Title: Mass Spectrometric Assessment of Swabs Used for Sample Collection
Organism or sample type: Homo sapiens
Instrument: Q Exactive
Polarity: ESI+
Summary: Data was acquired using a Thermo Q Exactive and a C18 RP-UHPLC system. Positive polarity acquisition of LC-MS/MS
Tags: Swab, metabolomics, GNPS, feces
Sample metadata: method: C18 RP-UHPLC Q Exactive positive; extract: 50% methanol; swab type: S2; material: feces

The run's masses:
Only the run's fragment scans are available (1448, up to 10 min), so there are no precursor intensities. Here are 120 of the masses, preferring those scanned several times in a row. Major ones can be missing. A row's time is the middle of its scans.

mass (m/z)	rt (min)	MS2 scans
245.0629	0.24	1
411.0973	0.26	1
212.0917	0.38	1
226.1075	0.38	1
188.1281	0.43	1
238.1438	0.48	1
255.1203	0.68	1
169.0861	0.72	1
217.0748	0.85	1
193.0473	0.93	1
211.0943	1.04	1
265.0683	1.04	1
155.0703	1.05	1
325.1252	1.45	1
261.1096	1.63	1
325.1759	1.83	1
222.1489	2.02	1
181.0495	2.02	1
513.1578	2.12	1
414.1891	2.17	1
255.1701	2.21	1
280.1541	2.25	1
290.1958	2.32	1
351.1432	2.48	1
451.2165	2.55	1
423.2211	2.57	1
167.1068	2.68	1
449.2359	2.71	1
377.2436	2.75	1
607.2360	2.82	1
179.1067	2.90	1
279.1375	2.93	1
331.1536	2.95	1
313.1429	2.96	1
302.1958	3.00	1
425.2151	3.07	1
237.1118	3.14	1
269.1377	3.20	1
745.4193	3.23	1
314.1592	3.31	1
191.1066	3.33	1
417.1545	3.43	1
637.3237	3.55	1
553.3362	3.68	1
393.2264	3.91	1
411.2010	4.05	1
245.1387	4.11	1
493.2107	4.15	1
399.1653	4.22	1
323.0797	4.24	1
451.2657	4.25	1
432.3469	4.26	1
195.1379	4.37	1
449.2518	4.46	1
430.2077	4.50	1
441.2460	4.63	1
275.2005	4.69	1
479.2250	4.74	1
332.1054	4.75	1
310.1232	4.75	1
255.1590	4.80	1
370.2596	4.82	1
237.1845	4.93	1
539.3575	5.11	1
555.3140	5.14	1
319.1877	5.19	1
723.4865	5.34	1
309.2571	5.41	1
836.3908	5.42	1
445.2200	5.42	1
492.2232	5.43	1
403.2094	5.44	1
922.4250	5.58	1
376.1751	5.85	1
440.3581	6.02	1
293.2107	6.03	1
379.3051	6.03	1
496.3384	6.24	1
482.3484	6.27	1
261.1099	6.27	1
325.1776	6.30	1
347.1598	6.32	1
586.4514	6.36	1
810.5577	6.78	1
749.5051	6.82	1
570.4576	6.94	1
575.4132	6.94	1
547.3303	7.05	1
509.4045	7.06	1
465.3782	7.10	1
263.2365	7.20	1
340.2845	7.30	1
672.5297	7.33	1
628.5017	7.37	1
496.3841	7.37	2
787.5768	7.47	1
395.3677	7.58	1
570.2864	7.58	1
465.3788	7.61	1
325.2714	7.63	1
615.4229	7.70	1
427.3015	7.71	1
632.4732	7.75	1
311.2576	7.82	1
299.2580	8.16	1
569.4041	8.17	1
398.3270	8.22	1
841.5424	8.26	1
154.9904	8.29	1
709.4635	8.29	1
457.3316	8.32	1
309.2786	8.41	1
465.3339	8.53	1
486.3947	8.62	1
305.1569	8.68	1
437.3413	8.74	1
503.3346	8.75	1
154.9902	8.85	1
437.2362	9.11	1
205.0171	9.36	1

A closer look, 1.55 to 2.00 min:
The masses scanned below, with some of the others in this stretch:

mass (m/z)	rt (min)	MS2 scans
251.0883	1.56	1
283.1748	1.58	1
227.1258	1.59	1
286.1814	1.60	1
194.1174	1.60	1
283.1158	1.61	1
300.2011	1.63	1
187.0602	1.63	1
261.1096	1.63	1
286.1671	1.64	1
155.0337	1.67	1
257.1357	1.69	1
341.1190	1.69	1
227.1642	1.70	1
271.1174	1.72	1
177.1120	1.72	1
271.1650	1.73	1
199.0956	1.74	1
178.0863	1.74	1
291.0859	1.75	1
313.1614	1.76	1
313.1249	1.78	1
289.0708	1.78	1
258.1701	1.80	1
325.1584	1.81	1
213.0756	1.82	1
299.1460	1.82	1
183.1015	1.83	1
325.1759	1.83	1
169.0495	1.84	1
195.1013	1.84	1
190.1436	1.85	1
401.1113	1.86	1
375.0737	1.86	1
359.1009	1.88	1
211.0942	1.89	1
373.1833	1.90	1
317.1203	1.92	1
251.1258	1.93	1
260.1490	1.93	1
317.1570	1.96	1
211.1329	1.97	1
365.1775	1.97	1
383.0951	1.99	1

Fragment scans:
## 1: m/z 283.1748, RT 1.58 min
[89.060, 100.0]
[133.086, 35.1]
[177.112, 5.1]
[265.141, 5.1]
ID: Putatively Hexaethylene glycol (C12H26O7, [M+H]+): OCCOCCOCCOCCOCCOCCO.
Assigned peaks:
m/z 177.112 C8H17O4+ (*CCOCCOCCOCCO)
m/z 133.086 C6H13O3+ (*CCOCCOCCO)
m/z 89.060 C4H9O2+ (*CCOCCO)

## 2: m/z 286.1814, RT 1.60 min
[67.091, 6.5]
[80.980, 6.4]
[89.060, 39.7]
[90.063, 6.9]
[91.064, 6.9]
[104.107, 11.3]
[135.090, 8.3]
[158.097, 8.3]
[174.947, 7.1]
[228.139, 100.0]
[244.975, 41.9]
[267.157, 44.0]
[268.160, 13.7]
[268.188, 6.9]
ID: Low-mass fragments fit 158.097 C11H12N+, 104.107 C5H14NO+, 89.060 C4H9O2+.

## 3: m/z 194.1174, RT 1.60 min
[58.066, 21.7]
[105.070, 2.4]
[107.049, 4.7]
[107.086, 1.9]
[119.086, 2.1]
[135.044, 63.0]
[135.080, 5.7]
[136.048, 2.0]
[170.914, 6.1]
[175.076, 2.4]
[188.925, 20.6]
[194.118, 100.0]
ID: Tentatively (4-carboxyphenyl)methyl-trimethylazanium, C[N+](C)(C)Cc1ccc(C(=O)O)cc1 or a related isomer (C11H16NO2, [M]+).
Assigned peaks:
m/z 194.118 precursor
m/z 135.080 C9H11O+ (C2H5NO lost)
m/z 135.044 C8H7O2+ (C3H9N lost)
m/z 107.049 C7H7O+ (C4H9NO lost)
m/z 58.066 C3H8N+
Candidates for C11H16NO2 [M]+, with the chance of each:
(4-carboxyphenyl)methyl-trimethylazanium, C[N+](C)(C)Cc1ccc(C(=O)O)cc1, p=0.50
(3-carboxyphenyl)methyl-trimethylazanium, C[N+](C)(C)Cc1cccc(C(=O)O)c1, p=0.03
something else, p=0.47

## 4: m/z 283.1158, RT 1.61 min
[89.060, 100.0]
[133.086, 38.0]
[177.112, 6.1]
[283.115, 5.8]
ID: Formula candidates: C8H20N4O5P+ 0.10. Low-mass fragments fit 133.086 C6H13O3+, 89.060 C4H9O2+.

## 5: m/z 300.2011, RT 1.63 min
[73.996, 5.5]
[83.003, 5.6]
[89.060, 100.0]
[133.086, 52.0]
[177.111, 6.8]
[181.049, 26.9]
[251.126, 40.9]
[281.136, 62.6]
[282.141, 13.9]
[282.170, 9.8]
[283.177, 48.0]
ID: Comes out with scan 1, and together they fit one molecule, C12H26O7, as [M+H]+ there and [M+NH4]+ here. Tentatively Hexaethylene glycol, OCCOCCOCCOCCOCCOCCO (C12H26O7, [M+NH4]+).
Assigned peaks:
m/z 283.177 C12H27O7+ (NH3 lost)
m/z 133.086 C6H13O3+
m/z 89.060 C4H9O2+
Candidates for C12H26O7 [M+NH4]+, with the chance of each:
Hexaethylene glycol, OCCOCCOCCOCCOCCOCCO, p=0.61
something else, p=0.39

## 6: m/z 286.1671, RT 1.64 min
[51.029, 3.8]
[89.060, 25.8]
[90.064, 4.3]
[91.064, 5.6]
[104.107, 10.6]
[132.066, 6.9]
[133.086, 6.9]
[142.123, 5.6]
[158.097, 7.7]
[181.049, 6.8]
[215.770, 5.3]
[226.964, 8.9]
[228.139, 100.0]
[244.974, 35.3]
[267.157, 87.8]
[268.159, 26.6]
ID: Low-mass fragments fit 142.123 C8H16NO+, 104.107 C5H14NO+, 89.060 C4H9O2+.

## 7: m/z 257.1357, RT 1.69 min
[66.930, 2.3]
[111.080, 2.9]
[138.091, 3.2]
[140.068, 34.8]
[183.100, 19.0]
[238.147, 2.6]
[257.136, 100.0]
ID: Ion formula C11H22NaO5+; adduct and structure open. This scan alone may not settle the call.

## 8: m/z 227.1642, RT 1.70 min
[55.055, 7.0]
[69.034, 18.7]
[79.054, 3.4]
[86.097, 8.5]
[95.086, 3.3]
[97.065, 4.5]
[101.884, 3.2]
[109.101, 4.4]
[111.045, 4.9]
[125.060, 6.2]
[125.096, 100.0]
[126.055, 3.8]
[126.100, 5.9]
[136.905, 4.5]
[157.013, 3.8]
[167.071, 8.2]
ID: Likely formula C13H22O3 ([M+H]+, ion C13H23O3+).
Assigned peaks:
m/z 125.096 C8H13O+
m/z 125.060 C7H9O2+
m/z 111.045 C6H7O2+
m/z 109.101 C8H13+
m/z 97.065 C6H9O+
m/z 69.034 C4H5O+
m/z 55.055 C4H7+
Candidates for C13H22O3 [M+H]+, with the chance of each:
2,6,8-trimethyl-9-oxodec-4-enoic acid, CC(=O)C(C)CC(C)C=CCC(C)C(=O)O, p=0.05
CC=CC(=O)CC1CCC(C)C(CCO)O1, p=0.04
CC(=O)OCCC1(C)CCC(C(C)C)C1=O, p=0.04
something else, p=0.87

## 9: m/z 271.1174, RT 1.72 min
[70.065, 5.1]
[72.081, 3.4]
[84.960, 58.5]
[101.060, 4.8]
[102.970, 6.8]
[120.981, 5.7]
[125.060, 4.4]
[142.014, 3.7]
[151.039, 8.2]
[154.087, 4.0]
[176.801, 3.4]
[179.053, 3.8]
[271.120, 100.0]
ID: Low-mass fragments fit 154.087 C8H12NO2+, 125.060 C7H9O2+, 101.060 C5H9O2+, 72.081 C4H10N+, 70.065 C4H8N+.

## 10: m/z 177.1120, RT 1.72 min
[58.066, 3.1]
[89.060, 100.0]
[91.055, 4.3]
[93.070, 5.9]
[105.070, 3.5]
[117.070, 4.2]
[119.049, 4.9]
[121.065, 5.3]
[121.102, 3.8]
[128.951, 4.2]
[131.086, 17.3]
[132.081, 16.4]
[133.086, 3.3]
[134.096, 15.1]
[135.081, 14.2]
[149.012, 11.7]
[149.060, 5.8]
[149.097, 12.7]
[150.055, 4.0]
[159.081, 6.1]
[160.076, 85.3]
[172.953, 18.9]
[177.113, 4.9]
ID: Ion formula C8H17O4+; adduct and structure open. Much of the strong signal is not assigned to this ion.

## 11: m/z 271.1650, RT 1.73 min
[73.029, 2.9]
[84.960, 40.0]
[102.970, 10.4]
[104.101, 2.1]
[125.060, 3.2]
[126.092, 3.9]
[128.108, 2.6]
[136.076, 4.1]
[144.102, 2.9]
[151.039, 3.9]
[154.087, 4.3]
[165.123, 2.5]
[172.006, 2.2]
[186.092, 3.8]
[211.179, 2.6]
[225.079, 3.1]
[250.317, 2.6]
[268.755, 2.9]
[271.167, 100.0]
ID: Low-mass fragments fit 165.123 C6H17N2O3+, 136.076 C8H10NO+, 128.108 C7H14NO+, 126.092 C7H12NO+, 125.060 C7H9O2+, 73.029 C3H5O2+.

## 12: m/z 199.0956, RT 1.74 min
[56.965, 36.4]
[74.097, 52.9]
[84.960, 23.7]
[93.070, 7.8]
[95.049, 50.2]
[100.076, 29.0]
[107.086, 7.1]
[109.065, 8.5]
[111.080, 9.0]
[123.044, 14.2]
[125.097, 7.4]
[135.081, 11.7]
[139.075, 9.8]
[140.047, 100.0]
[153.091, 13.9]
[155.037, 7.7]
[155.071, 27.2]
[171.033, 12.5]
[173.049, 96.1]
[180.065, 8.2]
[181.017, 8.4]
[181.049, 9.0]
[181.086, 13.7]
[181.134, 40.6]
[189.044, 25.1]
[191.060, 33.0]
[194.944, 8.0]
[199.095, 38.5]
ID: Tentative composition C10H15O4+. This scan alone may not settle the call. Much of the strong signal is not assigned to this ion.

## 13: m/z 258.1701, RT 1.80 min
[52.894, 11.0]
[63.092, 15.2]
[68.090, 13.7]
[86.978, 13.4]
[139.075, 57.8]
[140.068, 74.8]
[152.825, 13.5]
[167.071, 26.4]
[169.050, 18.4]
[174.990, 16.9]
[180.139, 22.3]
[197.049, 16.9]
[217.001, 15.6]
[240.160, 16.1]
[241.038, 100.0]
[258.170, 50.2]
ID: Tentative composition C13H24NO4+. This scan alone may not settle the call.

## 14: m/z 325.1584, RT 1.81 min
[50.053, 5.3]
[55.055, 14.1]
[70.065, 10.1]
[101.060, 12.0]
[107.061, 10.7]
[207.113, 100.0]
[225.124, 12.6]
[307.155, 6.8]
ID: Formula candidates: C16H25N2O3S+ 0.53. Top candidate: [M+H]+ of C16H24N2O3S. Assuming C16H25N2O3S+: assigned ions: 225.124 C11H17N2O3+, 207.113 C11H15N2O2+, 107.061 C6H7N2+, 101.060 C5H9O2+, 70.065 C4H8N+, 55.055 C4H7+.

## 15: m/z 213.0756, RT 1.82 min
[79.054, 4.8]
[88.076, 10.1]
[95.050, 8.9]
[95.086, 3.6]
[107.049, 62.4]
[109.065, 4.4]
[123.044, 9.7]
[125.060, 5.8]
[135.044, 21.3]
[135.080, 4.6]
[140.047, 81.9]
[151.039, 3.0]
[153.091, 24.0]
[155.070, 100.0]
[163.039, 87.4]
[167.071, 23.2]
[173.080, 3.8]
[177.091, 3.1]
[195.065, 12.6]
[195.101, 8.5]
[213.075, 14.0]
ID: Likely Danielone, COc1cc(C(=O)CO)cc(OC)c1O (C10H12O5, [M+H]+). Likely class: Organooxygen compounds.
Assigned peaks:
m/z 213.075 precursor
m/z 195.065 C10H11O4+ (H2O lost)
m/z 167.071 C9H11O3+ (CH2O2 lost)
m/z 163.039 C9H7O3+
m/z 155.070 C8H11O3+ (*c1cc(OC)c(O)c(OC)c1)
m/z 140.047 C7H8O3+•
m/z 135.080 C9H11O+ (CH2O4 lost)
m/z 135.044 C8H7O2+ methylenedioxybenzyl or methoxybenzoyl
m/z 125.060 C7H9O2+ (C3H4O3 lost)
m/z 123.044 C7H7O2+ (C3H6O3 lost)
m/z 109.065 C7H9O+
m/z 107.049 C7H7O+
m/z 95.050 C6H7O+
m/z 79.054 C6H7+
Candidates for C10H12O5 [M+H]+, with the chance of each:
Danielone, COc1cc(C(=O)CO)cc(OC)c1O, p=0.74
something else, p=0.26

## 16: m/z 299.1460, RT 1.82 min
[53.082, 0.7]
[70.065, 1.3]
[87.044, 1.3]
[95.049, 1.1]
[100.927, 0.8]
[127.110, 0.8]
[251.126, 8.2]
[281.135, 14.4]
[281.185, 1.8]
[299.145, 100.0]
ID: Formula candidates: C13H24NaO6+ 0.25. Neutral losses: H2O to 281.135. Low-mass fragments fit 95.049 C6H7O+, 87.044 C4H7O2+, 70.065 C4H8N+.

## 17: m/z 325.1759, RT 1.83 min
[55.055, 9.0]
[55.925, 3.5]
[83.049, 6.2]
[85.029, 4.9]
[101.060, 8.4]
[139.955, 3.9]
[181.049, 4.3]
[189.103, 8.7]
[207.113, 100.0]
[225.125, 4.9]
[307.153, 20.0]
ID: Formula candidates: C16H25N2O5+ 0.52. Top candidate: [M+H]+ of C16H24N2O5. Assuming C16H25N2O5+: assigned product ions: 207.113 C11H15N2O2+, 189.103 C11H13N2O+, 181.049 C9H9O4+, 101.060 C5H9O2+, 85.029 C4H5O2+, 83.049 C5H7O+, 55.055 C4H7+.

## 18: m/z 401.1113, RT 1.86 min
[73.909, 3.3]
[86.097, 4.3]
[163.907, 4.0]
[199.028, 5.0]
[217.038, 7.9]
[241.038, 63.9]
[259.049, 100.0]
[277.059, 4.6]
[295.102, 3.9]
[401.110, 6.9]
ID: Reads as metal adduct ion.

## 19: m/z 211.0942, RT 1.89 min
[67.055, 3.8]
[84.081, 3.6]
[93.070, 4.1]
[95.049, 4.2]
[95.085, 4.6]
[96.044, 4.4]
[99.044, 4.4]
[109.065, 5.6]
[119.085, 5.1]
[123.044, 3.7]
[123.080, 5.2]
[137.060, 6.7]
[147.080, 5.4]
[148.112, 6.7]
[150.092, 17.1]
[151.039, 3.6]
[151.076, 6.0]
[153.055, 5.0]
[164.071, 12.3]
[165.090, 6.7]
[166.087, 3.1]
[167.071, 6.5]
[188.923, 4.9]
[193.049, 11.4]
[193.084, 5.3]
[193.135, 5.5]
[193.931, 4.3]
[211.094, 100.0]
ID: Neutral losses: H2O to 193.084, CH2O2 to 165.090. Low-mass fragments fit 166.087 C9H12NO2+, 153.055 C8H9O3+, 119.085 C9H11+, 99.044 C5H7O2+, 95.085 C7H11+, 67.055 C5H7+.

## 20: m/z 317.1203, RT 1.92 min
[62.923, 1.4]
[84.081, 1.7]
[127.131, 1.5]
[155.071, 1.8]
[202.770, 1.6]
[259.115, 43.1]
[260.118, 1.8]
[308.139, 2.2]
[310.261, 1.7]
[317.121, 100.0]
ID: Tentative composition C12H22NaO8+.
Assigned peaks:
m/z 317.121 precursor
m/z 259.115 C10H20NaO6+ (C2H2O2 lost)
m/z 155.071 C8H11O3+

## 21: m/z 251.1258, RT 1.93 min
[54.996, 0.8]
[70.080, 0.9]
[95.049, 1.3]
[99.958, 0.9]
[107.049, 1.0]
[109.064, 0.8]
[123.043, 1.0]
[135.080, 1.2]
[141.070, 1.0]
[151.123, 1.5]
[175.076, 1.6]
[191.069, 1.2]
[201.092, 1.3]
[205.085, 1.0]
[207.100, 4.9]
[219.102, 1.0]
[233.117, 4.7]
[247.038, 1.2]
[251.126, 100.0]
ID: Tentative composition C12H20NaO4+. Another ion of the same compound would help confirm this.

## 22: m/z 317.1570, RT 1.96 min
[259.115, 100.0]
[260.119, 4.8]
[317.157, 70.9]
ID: Tentative composition C13H26NaO7+.
Assigned peaks:
m/z 317.157 precursor
m/z 259.115 C10H20NaO6+ (C3H6O lost)

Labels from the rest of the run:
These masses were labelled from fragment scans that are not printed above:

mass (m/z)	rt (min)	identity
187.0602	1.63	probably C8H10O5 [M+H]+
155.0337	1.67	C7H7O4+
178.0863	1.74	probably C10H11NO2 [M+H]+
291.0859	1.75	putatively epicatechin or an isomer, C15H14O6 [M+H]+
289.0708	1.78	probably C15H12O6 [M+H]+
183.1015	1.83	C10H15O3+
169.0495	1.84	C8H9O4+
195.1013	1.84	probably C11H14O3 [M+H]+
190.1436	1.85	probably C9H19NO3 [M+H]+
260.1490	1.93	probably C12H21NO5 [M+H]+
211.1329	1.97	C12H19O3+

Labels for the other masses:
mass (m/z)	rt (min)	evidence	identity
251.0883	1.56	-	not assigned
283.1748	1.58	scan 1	putatively Hexaethylene glycol, C12H26O7 [M+H]+, usually a lab contaminant
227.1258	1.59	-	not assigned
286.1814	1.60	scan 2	not assigned
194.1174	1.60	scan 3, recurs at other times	tentatively (4-carboxyphenyl)methyl-trimethylazanium or an isomer, C11H16NO2 [M]+, usually a lab contaminant (perhaps background, or a peak's tail)
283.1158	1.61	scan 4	not assigned
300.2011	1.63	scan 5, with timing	probably [M+NH4]+ of the molecule that gives 283.1748 (putatively Hexaethylene glycol), usually a lab contaminant
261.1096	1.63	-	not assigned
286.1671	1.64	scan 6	not assigned
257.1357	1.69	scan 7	probably C11H22NaO5+
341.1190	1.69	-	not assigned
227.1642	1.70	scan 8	probably C13H22O3 [M+H]+
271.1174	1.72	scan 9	not assigned
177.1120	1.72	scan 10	probably C8H17O4+ (the spectrum may be mixed)
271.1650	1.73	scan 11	not assigned
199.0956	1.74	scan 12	tentatively C10H15O4+ (the spectrum may be mixed)
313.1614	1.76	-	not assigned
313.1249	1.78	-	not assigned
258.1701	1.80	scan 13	tentatively C13H24NO4+
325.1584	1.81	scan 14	not assigned
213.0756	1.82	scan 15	likely Danielone, C10H12O5 [M+H]+
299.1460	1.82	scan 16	not assigned
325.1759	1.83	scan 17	not assigned
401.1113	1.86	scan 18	probably a metal adduct ion
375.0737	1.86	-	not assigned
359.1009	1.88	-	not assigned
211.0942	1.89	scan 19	not assigned
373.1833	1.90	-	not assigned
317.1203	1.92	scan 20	tentatively C12H22NaO8+
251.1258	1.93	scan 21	tentatively C12H20NaO4+
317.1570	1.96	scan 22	tentatively C13H26NaO7+
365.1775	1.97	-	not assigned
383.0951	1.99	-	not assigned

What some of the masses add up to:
- At 1.58 min, 2 masses probably come from one molecule, putatively Hexaethylene glycol (C12H26O7), usually a lab contaminant: 283.1748 [M+H]+ and 300.2011 [M+NH4]+.